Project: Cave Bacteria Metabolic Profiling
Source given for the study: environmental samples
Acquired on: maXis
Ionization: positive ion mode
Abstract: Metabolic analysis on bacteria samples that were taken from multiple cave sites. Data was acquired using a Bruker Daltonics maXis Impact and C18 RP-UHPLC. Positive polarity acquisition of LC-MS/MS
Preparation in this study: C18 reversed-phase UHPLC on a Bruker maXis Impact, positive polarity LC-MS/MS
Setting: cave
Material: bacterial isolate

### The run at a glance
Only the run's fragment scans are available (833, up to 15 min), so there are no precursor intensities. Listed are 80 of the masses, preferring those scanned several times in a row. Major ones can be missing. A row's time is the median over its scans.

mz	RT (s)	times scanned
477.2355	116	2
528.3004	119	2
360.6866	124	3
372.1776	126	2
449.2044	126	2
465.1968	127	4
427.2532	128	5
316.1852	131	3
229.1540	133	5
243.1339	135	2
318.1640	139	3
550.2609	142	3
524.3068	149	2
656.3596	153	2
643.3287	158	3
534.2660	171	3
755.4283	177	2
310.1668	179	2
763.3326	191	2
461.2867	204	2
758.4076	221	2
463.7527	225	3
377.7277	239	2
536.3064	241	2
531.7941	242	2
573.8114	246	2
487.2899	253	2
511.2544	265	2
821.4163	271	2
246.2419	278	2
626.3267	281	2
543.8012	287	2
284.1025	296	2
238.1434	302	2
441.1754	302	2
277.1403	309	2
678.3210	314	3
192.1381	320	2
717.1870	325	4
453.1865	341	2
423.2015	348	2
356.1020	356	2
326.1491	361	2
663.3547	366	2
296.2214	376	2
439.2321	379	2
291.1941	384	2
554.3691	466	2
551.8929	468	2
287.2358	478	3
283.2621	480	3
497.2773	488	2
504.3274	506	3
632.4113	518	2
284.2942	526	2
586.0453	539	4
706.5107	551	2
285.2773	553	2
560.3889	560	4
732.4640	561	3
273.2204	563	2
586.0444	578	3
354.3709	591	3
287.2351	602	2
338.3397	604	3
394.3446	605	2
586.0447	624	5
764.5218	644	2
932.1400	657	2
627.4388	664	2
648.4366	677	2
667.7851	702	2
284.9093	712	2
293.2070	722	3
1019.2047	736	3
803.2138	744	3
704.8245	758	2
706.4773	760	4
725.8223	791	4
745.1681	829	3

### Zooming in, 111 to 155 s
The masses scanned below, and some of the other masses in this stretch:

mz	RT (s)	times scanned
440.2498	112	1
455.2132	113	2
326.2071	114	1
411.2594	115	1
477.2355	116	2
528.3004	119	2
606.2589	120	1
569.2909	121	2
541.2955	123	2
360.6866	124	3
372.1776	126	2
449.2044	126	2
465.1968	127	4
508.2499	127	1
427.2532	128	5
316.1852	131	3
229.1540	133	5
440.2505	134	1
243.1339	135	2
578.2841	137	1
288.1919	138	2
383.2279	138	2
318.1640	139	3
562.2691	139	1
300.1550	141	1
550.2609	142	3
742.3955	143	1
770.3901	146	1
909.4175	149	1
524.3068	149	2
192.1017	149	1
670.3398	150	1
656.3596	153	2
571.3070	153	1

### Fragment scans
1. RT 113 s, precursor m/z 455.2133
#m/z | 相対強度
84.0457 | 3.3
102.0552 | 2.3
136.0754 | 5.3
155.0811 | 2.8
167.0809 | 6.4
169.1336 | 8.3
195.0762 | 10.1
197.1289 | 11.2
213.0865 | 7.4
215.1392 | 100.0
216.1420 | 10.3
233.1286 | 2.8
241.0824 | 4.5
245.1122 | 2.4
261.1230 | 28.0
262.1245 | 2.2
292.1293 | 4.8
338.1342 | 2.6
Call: Likely formula C20H30N4O8 ([M+H]+, ion C20H31N4O8+).
Annotated peaks: m/z 292.1293 C14H18N3O4+; m/z 261.1230 C14H17N2O3+; m/z 241.0824 C10H13N2O5+; m/z 215.1392 C10H19N2O3+; m/z 213.0865 C9H13N2O4+; m/z 197.1289 C10H17N2O2+; m/z 195.0762 C9H11N2O3+; m/z 169.1336 C9H17N2O+; m/z 167.0809 C8H11N2O2+; m/z 136.0754 C8H10NO+
Chance of each structure for C20H30N4O8 [M+H]+: 0.13 CC(C)C(NC(=O)C1CCCN1C(=O)C(CCC(=O)O)NC(=O)C1CCC(=O)N1)C(=O)O (in silico); 0.87 other

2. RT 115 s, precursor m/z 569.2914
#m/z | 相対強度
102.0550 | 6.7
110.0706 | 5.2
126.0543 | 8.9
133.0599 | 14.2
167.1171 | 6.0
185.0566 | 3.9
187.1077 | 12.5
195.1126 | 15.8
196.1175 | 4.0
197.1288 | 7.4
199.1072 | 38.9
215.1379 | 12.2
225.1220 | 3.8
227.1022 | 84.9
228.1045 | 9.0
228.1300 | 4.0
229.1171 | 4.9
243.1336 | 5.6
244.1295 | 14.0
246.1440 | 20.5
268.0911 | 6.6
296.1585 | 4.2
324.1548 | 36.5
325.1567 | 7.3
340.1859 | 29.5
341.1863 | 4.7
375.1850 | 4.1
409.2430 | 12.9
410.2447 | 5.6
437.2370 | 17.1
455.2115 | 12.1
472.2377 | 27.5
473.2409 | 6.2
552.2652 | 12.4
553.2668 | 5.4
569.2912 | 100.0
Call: Likely formula C25H40N6O9 ([M+H]+, ion C25H41N6O9+).
Annotated peaks: m/z 569.2912 precursor; m/z 552.2652 C25H38N5O9+ (NH3 lost); m/z 472.2377 C20H34N5O8+ (C5H7NO lost); m/z 455.2115 C20H31N4O8+; m/z 246.1440 C10H20N3O4+; m/z 244.1295 C10H18N3O4+; m/z 228.1300 C5H18N5O5+; m/z 215.1379 C10H19N2O3+; m/z 199.1072 C9H15N2O3+; m/z 197.1288 C10H17N2O2+; m/z 195.1126 C10H15N2O2+; m/z 187.1077 C8H15N2O3+; m/z 167.1171 C9H15N2O+; m/z 133.0599 C4H9N2O3+; m/z 126.0543 C6H8NO2+; m/z 110.0706 C5H8N3+; m/z 102.0550 C4H8NO2+
Chance of each structure for C25H40N6O9 [M+H]+: 0.20 CCC(C)C(NC(=O)C(CCC(=O)O)NC(=O)C1CCCN1C(=O)C1CCCN1)C(=O)NC(CC(N)=O)C(=O)O; 0.04 CC(C)CC(NC(=O)C(CCC(=O)O)NC(=O)C1CCCN1C(=O)C1CCCN1)C(=O)NC(CC(N)=O)C(=O)O (in silico); 0.76 other

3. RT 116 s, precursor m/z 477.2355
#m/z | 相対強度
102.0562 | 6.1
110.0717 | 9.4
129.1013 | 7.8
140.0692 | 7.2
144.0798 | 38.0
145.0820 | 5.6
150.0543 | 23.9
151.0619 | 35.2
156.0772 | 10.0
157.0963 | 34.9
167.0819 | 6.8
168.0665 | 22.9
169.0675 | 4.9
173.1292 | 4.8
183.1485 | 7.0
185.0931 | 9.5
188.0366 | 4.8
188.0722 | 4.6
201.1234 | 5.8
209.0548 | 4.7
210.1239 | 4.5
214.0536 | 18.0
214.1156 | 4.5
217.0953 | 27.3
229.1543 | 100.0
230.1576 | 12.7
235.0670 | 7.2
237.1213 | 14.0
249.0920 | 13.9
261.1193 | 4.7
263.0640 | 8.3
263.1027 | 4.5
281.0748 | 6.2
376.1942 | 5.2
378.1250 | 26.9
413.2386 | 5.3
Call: Likely formula C20H36N4O7S ([M+H]+, ion C20H37N4O7S+). Class: Polypeptides. This scan alone may not settle the call.
Annotated peaks: m/z 229.1543 C11H21N2O3+; m/z 214.0536 C9H12NO3S+; m/z 210.1239 C10H16N3O2+; m/z 209.0548 C9H9N2O4+; m/z 201.1234 C9H17N2O3+; m/z 185.0931 C8H13N2O3+; m/z 183.1485 C10H19N2O+; m/z 173.1292 C8H17N2O2+; m/z 168.0665 C8H10NO3+; m/z 167.0819 C8H11N2O2+; m/z 157.0963 C7H13N2O2+; m/z 156.0772 C6H10N3O2+; m/z 150.0543 C8H8NO2+; m/z 144.0798 C10H10N+; m/z 129.1013 C6H13N2O+; m/z 110.0717 C5H8N3+; m/z 102.0562 C4H8NO2+
Chance of each structure for C20H36N4O7S [M+H]+: 0.07 CCC(C)C(NC(=O)C1CCCN1C(=O)C(CCS(C)=O)NC(=O)C(N)C(C)O)C(=O)O (in silico); 0.03 CC(C)CC(NC(=O)C1CCCN1C(=O)C(CCS(C)=O)NC(=O)C(N)C(C)O)C(=O)O (in silico); 0.90 other

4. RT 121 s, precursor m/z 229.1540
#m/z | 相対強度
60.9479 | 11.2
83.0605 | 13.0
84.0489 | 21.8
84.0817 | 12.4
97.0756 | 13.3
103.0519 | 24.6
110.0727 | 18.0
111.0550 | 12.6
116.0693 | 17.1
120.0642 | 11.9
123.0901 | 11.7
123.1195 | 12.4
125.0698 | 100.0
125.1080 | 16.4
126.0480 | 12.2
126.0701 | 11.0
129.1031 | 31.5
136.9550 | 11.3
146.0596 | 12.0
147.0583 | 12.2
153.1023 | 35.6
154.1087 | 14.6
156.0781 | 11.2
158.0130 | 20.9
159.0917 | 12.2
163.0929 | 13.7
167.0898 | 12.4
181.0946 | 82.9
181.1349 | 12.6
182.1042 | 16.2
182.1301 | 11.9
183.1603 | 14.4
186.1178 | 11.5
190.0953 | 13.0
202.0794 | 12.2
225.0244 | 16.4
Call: Tentative composition C11H21N2O3+. This scan alone may not settle the call.
Annotated peaks: m/z 181.1349 C10H17N2O+ (CH4O2 lost); m/z 159.0917 C10H11N2+; m/z 153.1023 C8H13N2O+ (C3H8O2 lost); m/z 129.1031 C6H13N2O+; m/z 125.1080 C7H13N2+; m/z 125.0698 C6H9N2O+; m/z 123.0901 C7H11N2+; m/z 120.0642 C4H10NO3+; m/z 116.0693 C5H10NO2+; m/z 111.0550 C5H7N2O+; m/z 103.0519 C3H7N2O2+; m/z 97.0756 C5H9N2+; m/z 84.0817 C5H10N+; m/z 83.0605 C4H7N2+

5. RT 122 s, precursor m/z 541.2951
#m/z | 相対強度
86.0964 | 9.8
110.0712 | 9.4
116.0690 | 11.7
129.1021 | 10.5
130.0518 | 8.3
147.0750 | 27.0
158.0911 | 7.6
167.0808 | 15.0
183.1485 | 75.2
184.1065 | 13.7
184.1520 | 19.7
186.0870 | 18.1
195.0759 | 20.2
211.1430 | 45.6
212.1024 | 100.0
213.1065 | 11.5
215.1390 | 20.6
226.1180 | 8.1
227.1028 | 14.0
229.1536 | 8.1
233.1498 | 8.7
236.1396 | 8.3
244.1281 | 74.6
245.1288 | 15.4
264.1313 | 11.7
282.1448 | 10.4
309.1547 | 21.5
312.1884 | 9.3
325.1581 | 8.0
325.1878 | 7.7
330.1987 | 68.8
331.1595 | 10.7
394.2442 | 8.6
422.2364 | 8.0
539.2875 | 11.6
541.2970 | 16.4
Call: Small ions: 147.0750 C5H11N2O3+, 116.0690 C5H10NO2+, 86.0964 C5H12N+.

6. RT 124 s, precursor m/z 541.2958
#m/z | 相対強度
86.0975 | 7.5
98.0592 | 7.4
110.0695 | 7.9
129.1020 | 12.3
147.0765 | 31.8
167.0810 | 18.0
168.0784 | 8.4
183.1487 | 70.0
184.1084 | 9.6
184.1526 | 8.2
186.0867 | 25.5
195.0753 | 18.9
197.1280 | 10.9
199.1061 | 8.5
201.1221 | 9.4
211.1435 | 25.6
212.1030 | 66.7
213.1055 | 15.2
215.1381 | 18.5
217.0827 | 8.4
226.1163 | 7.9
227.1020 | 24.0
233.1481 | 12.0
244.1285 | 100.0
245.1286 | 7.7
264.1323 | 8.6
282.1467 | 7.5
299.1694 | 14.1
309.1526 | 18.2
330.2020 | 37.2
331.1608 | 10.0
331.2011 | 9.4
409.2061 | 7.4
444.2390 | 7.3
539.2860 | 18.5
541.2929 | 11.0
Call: Small ions: 86.0975 C5H12N+.

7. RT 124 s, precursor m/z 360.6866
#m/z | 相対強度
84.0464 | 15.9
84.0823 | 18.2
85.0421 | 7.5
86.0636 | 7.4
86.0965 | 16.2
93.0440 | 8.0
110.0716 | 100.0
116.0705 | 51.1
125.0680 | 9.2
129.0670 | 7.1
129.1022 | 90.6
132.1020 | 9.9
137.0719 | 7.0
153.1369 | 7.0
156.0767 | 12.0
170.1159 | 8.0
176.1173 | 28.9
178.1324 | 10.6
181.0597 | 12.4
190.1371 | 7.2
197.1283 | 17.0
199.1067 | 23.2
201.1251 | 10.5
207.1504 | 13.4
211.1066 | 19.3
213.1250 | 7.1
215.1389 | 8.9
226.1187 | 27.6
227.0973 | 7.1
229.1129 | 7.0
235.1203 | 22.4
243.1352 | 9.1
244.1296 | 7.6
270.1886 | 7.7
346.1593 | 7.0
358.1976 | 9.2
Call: Small ions: 116.0705 C5H10NO2+, 86.0965 C5H12N+, 84.0823 C5H10N+, 84.0464 C4H6NO+. Commonly read as 86.0965 (leucine or isoleucine immonium), 84.0823 (lysine or pipecolate immonium), 84.0464 (glutamate or glutamine fragment), though other structures fit.

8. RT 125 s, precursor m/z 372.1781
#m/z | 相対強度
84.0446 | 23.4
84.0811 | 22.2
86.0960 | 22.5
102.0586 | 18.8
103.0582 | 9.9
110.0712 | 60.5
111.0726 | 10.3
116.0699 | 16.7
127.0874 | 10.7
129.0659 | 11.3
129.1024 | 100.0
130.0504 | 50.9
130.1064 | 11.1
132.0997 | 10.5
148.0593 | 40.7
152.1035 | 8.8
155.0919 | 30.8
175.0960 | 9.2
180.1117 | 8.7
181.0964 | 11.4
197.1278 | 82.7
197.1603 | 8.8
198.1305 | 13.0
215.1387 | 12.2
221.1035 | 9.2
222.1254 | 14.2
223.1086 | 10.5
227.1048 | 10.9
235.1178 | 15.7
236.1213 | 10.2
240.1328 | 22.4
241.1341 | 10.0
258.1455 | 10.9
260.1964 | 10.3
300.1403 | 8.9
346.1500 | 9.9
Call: Small ions: 116.0699 C5H10NO2+, 86.0960 C5H12N+, 84.0811 C5H10N+. Commonly read as 86.0960 (leucine or isoleucine immonium), 84.0811 (lysine or pipecolate immonium), though other structures fit.

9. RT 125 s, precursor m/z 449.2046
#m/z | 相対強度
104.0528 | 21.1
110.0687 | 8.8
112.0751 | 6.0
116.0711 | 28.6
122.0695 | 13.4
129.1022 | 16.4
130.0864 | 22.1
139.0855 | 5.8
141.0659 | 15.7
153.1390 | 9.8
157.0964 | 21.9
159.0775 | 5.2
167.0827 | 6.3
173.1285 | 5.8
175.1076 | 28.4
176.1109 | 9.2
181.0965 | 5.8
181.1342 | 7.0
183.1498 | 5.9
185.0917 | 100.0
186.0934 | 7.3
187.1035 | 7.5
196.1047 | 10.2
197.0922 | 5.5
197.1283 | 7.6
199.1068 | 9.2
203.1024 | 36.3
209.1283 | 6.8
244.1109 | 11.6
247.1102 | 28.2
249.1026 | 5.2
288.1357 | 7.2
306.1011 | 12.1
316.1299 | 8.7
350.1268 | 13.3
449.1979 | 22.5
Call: Tentatively CSCCC(NC(=O)C(NC(=O)C(N)C(C)O)C(C)O)C(=O)N1CCCC1C(=O)O or a related isomer (C18H32N4O7S, [M+H]+).
Annotated peaks: m/z 350.1268 C14H24NO7S+ (C4H9N3 lost); m/z 306.1011 C12H20NO6S+; m/z 249.1026 C8H17N4O3S+; m/z 247.1102 C10H19N2O3S+; m/z 209.1283 C11H17N2O2+; m/z 203.1024 C8H15N2O4+; m/z 199.1068 C9H15N2O3+; m/z 197.1283 C10H17N2O2+; m/z 197.0922 C9H13N2O3+; m/z 185.0917 C8H13N2O3+; m/z 183.1498 C10H19N2O+; m/z 181.1342 C10H17N2O+; m/z 181.0965 C9H13N2O2+; m/z 175.1076 C7H15N2O3+; m/z 173.1285 C8H17N2O2+; m/z 167.0827 C8H11N2O2+; m/z 159.0775 C6H11N2O3+; m/z 157.0964 C7H13N2O2+; m/z 153.1390 C9H17N2+; m/z 141.0659 C6H9N2O2+; m/z 139.0855 C7H11N2O+; m/z 130.0864 C6H12NO2+; m/z 129.1022 C6H13N2O+; m/z 116.0711 C5H10NO2+; m/z 112.0751 C6H10NO+; m/z 104.0528 C4H10NS+

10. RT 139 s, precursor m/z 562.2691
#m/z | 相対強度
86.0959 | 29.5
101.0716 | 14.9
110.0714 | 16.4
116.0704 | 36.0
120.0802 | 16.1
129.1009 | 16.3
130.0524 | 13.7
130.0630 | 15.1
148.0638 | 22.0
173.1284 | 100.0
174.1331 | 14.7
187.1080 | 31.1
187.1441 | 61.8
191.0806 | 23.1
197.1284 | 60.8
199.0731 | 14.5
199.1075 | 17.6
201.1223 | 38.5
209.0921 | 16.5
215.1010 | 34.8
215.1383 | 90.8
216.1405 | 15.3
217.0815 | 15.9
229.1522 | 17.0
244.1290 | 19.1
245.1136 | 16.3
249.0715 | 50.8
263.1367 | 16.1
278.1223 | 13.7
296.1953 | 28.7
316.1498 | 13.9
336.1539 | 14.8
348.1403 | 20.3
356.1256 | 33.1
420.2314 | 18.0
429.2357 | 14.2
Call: Likely formula C23H39N5O11 ([M+H]+, ion C23H40N5O11+). This scan alone may not settle the call.
Annotated peaks: m/z 245.1136 C10H17N2O5+; m/z 244.1290 C10H18N3O4+; m/z 229.1522 C11H21N2O3+; m/z 217.0815 C8H13N2O5+; m/z 215.1383 C10H19N2O3+; m/z 209.0921 C10H13N2O3+; m/z 201.1223 C9H17N2O3+; m/z 199.1075 C9H15N2O3+; m/z 199.0731 C8H11N2O4+; m/z 197.1284 C10H17N2O2+; m/z 191.0806 C10H11N2O2+; m/z 187.1441 C9H19N2O2+; m/z 187.1080 C8H15N2O3+; m/z 173.1284 C8H17N2O2+; m/z 120.0802 C8H10N+; m/z 116.0704 C5H10NO2+; m/z 110.0714 C5H8N3+; m/z 101.0716 C4H9N2O+; m/z 86.0959 C5H12N+

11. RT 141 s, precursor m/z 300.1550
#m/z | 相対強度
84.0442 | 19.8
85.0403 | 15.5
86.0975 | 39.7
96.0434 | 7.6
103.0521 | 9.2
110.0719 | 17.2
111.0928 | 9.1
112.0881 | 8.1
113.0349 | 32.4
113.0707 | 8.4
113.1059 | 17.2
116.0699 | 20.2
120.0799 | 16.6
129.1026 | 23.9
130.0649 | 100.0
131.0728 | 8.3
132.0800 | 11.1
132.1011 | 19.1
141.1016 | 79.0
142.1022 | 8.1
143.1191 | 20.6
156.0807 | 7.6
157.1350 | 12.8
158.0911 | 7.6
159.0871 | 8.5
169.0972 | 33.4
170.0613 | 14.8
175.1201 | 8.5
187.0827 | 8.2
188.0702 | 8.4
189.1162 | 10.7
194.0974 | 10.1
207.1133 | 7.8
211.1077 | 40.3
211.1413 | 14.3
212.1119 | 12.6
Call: Tentative composition C13H22N3O5+. This scan alone may not settle the call.
Annotated peaks: m/z 211.1077 C10H15N2O3+ (C3H7NO2 lost); m/z 207.1133 C11H15N2O2+ (C2H7NO3 lost); m/z 188.0702 C11H10NO2+; m/z 170.0613 C11H8NO+; m/z 169.0972 C8H13N2O2+; m/z 158.0911 C6H12N3O2+; m/z 157.1350 C8H17N2O+; m/z 156.0807 C11H10N+; m/z 143.1191 C7H15N2O+; m/z 141.1016 C7H13N2O+; m/z 132.1011 C6H14NO2+; m/z 132.0800 C9H10N+; m/z 130.0649 C9H8N+; m/z 129.1026 C6H13N2O+; m/z 120.0799 C8H10N+; m/z 116.0699 C5H10NO2+; m/z 113.1059 C6H13N2+; m/z 113.0707 C5H9N2O+; m/z 113.0349 C4H5N2O2+; m/z 112.0881 C5H10N3+; m/z 111.0928 C6H11N2+; m/z 110.0719 C5H8N3+; m/z 103.0521 C3H7N2O2+; m/z 96.0434 C5H6NO+; m/z 86.0975 C5H12N+; m/z 85.0403 C3H5N2O+; m/z 84.0442 C4H6NO+

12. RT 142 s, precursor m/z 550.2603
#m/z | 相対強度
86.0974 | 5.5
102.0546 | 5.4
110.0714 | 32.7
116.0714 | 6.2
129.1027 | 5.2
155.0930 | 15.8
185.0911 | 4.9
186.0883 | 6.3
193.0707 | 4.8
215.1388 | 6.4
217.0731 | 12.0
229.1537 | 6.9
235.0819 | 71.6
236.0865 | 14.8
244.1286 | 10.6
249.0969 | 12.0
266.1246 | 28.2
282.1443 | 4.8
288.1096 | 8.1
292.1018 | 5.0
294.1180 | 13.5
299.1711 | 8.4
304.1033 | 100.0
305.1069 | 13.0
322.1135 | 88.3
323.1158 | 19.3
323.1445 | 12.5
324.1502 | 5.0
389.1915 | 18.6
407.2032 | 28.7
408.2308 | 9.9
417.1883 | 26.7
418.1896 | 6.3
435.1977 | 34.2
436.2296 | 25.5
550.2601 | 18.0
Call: Tentative composition C24H36N7O8+. This scan alone may not settle the call.
Annotated peaks: m/z 550.2601 precursor; m/z 229.1537 C11H21N2O3+; m/z 215.1388 C10H19N2O3+; m/z 186.0883 C7H12N3O3+; m/z 185.0911 C8H13N2O3+; m/z 155.0930 C6H11N4O+; m/z 129.1027 C6H13N2O+; m/z 116.0714 C5H10NO2+; m/z 110.0714 C5H8N3+; m/z 102.0546 C4H8NO2+; m/z 86.0974 C5H12N+

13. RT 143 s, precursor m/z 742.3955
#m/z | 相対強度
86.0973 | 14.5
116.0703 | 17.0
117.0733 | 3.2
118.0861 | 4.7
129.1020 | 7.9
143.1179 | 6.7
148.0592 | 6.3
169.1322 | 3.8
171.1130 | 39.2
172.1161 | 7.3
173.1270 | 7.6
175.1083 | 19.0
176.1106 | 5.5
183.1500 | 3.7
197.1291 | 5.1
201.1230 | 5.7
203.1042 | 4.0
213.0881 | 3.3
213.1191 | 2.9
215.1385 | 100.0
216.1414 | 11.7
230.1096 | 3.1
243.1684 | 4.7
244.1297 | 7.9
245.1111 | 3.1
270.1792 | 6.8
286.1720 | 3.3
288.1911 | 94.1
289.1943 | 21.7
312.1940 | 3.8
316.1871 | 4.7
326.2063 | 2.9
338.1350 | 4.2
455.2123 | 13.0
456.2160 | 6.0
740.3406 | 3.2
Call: Small ions: 116.0703 C5H10NO2+, 86.0973 C5H12N+.

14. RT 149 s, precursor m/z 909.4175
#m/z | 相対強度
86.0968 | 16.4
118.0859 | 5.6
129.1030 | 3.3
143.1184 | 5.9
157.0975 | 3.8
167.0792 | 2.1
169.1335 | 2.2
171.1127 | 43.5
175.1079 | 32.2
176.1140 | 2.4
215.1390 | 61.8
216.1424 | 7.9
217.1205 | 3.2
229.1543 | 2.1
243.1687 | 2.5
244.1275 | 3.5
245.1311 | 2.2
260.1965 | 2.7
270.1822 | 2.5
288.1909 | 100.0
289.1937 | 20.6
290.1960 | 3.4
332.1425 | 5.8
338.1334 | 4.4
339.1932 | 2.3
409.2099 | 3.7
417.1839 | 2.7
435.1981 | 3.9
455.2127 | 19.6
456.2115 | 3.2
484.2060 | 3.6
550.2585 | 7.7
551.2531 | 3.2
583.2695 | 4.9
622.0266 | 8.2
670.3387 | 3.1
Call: Tentative composition C40H61N8O16+.
Annotated peaks: m/z 175.1079 C7H15N2O3+; m/z 171.1127 C8H15N2O2+; m/z 143.1184 C7H15N2O+; m/z 118.0859 C5H12NO2+; m/z 86.0968 C5H12N+
Chance of each structure for C20H30N4O8 [2M+H]+: 0.16 CC(C)C(NC(=O)C1CCCN1C(=O)C(CCC(=O)O)NC(=O)C1CCC(=O)N1)C(=O)O (in silico); 0.84 other

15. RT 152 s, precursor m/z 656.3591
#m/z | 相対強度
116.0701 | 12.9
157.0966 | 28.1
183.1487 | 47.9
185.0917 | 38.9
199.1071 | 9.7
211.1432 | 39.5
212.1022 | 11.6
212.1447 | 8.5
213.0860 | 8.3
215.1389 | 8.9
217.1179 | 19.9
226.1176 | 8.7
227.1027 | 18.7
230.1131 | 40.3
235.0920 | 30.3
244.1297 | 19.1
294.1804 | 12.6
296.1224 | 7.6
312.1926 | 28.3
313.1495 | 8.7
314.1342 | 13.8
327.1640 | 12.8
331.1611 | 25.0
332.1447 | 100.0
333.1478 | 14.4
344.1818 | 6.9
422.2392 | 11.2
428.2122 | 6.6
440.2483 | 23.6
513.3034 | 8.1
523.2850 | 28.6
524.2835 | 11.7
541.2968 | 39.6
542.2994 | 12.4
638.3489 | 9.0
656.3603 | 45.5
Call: Small ions: 116.0701 C5H10NO2+.

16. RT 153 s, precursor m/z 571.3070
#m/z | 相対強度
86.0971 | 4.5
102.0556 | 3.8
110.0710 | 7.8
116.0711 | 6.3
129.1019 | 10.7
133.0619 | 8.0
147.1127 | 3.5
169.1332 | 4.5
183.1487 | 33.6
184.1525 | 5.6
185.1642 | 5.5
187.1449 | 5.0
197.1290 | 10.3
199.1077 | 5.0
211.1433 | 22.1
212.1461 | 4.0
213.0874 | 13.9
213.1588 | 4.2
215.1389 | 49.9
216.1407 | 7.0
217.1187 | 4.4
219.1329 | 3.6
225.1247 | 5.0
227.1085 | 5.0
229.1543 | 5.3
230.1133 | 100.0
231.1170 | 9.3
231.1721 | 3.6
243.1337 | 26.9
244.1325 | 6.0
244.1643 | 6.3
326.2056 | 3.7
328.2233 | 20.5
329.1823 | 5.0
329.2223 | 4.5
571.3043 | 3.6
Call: Tentative composition C25H43N6O9+.
Annotated peaks: m/z 571.3043 precursor; m/z 328.2233 C16H30N3O4+; m/z 244.1643 C11H22N3O3+; m/z 244.1325 C15H18NO2+; m/z 230.1133 C9H16N3O4+; m/z 229.1543 C11H21N2O3+; m/z 225.1247 C11H17N2O3+; m/z 215.1389 C10H19N2O3+; m/z 213.1588 C11H21N2O2+; m/z 211.1433 C11H19N2O2+; m/z 199.1077 C9H15N2O3+; m/z 197.1290 C10H17N2O2+; m/z 187.1449 C9H19N2O2+; m/z 185.1642 C10H21N2O+; m/z 183.1487 C10H19N2O+; m/z 169.1332 C9H17N2O+; m/z 133.0619 C4H9N2O3+; m/z 129.1019 C6H13N2O+; m/z 116.0711 C5H10NO2+; m/z 110.0710 C5H8N3+; m/z 86.0971 C5H12N+
Chance of each structure for C25H42N6O9 [M+H]+: 0.29 CCC(C)C(NC(=O)C(N)CCC(=O)O)C(=O)NC(C(=O)N1CCCC1C(=O)NC(CC(N)=O)C(=O)O)C(C)C; 0.71 other

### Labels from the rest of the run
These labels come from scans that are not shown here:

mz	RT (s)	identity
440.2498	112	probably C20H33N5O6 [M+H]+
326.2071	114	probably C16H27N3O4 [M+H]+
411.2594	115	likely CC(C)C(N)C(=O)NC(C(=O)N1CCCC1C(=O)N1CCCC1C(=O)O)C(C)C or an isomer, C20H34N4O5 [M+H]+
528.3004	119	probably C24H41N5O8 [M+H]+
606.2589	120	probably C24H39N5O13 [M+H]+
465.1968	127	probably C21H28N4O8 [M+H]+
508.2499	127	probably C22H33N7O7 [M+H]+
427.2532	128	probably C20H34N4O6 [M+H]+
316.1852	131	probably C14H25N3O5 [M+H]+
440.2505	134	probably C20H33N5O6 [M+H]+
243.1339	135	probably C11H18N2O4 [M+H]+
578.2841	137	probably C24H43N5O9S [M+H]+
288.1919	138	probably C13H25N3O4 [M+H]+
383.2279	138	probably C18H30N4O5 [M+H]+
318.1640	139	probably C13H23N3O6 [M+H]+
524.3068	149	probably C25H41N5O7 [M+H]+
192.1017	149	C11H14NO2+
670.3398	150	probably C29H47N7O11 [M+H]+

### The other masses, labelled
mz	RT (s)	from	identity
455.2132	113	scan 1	probably C20H30N4O8 [M+H]+
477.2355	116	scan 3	probably C20H36N4O7S [M+H]+
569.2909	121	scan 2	probably C25H40N6O9 [M+H]+
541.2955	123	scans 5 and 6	unknown
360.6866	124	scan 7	unknown
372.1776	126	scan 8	unknown
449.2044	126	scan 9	tentatively CSCCC(NC(=O)C(NC(=O)C(N)C(C)O)C(C)O)C(=O)N1CCCC1C(=O)O or an isomer, C18H32N4O7S [M+H]+
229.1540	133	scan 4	tentatively C11H21N2O3+
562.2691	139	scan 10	probably C23H39N5O11 [M+H]+
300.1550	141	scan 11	tentatively C13H22N3O5+
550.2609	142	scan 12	tentatively C24H36N7O8+
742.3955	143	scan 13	unknown
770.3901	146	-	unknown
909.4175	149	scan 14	tentatively C40H61N8O16+
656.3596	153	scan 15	unknown
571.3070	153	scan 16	tentatively C25H43N6O9+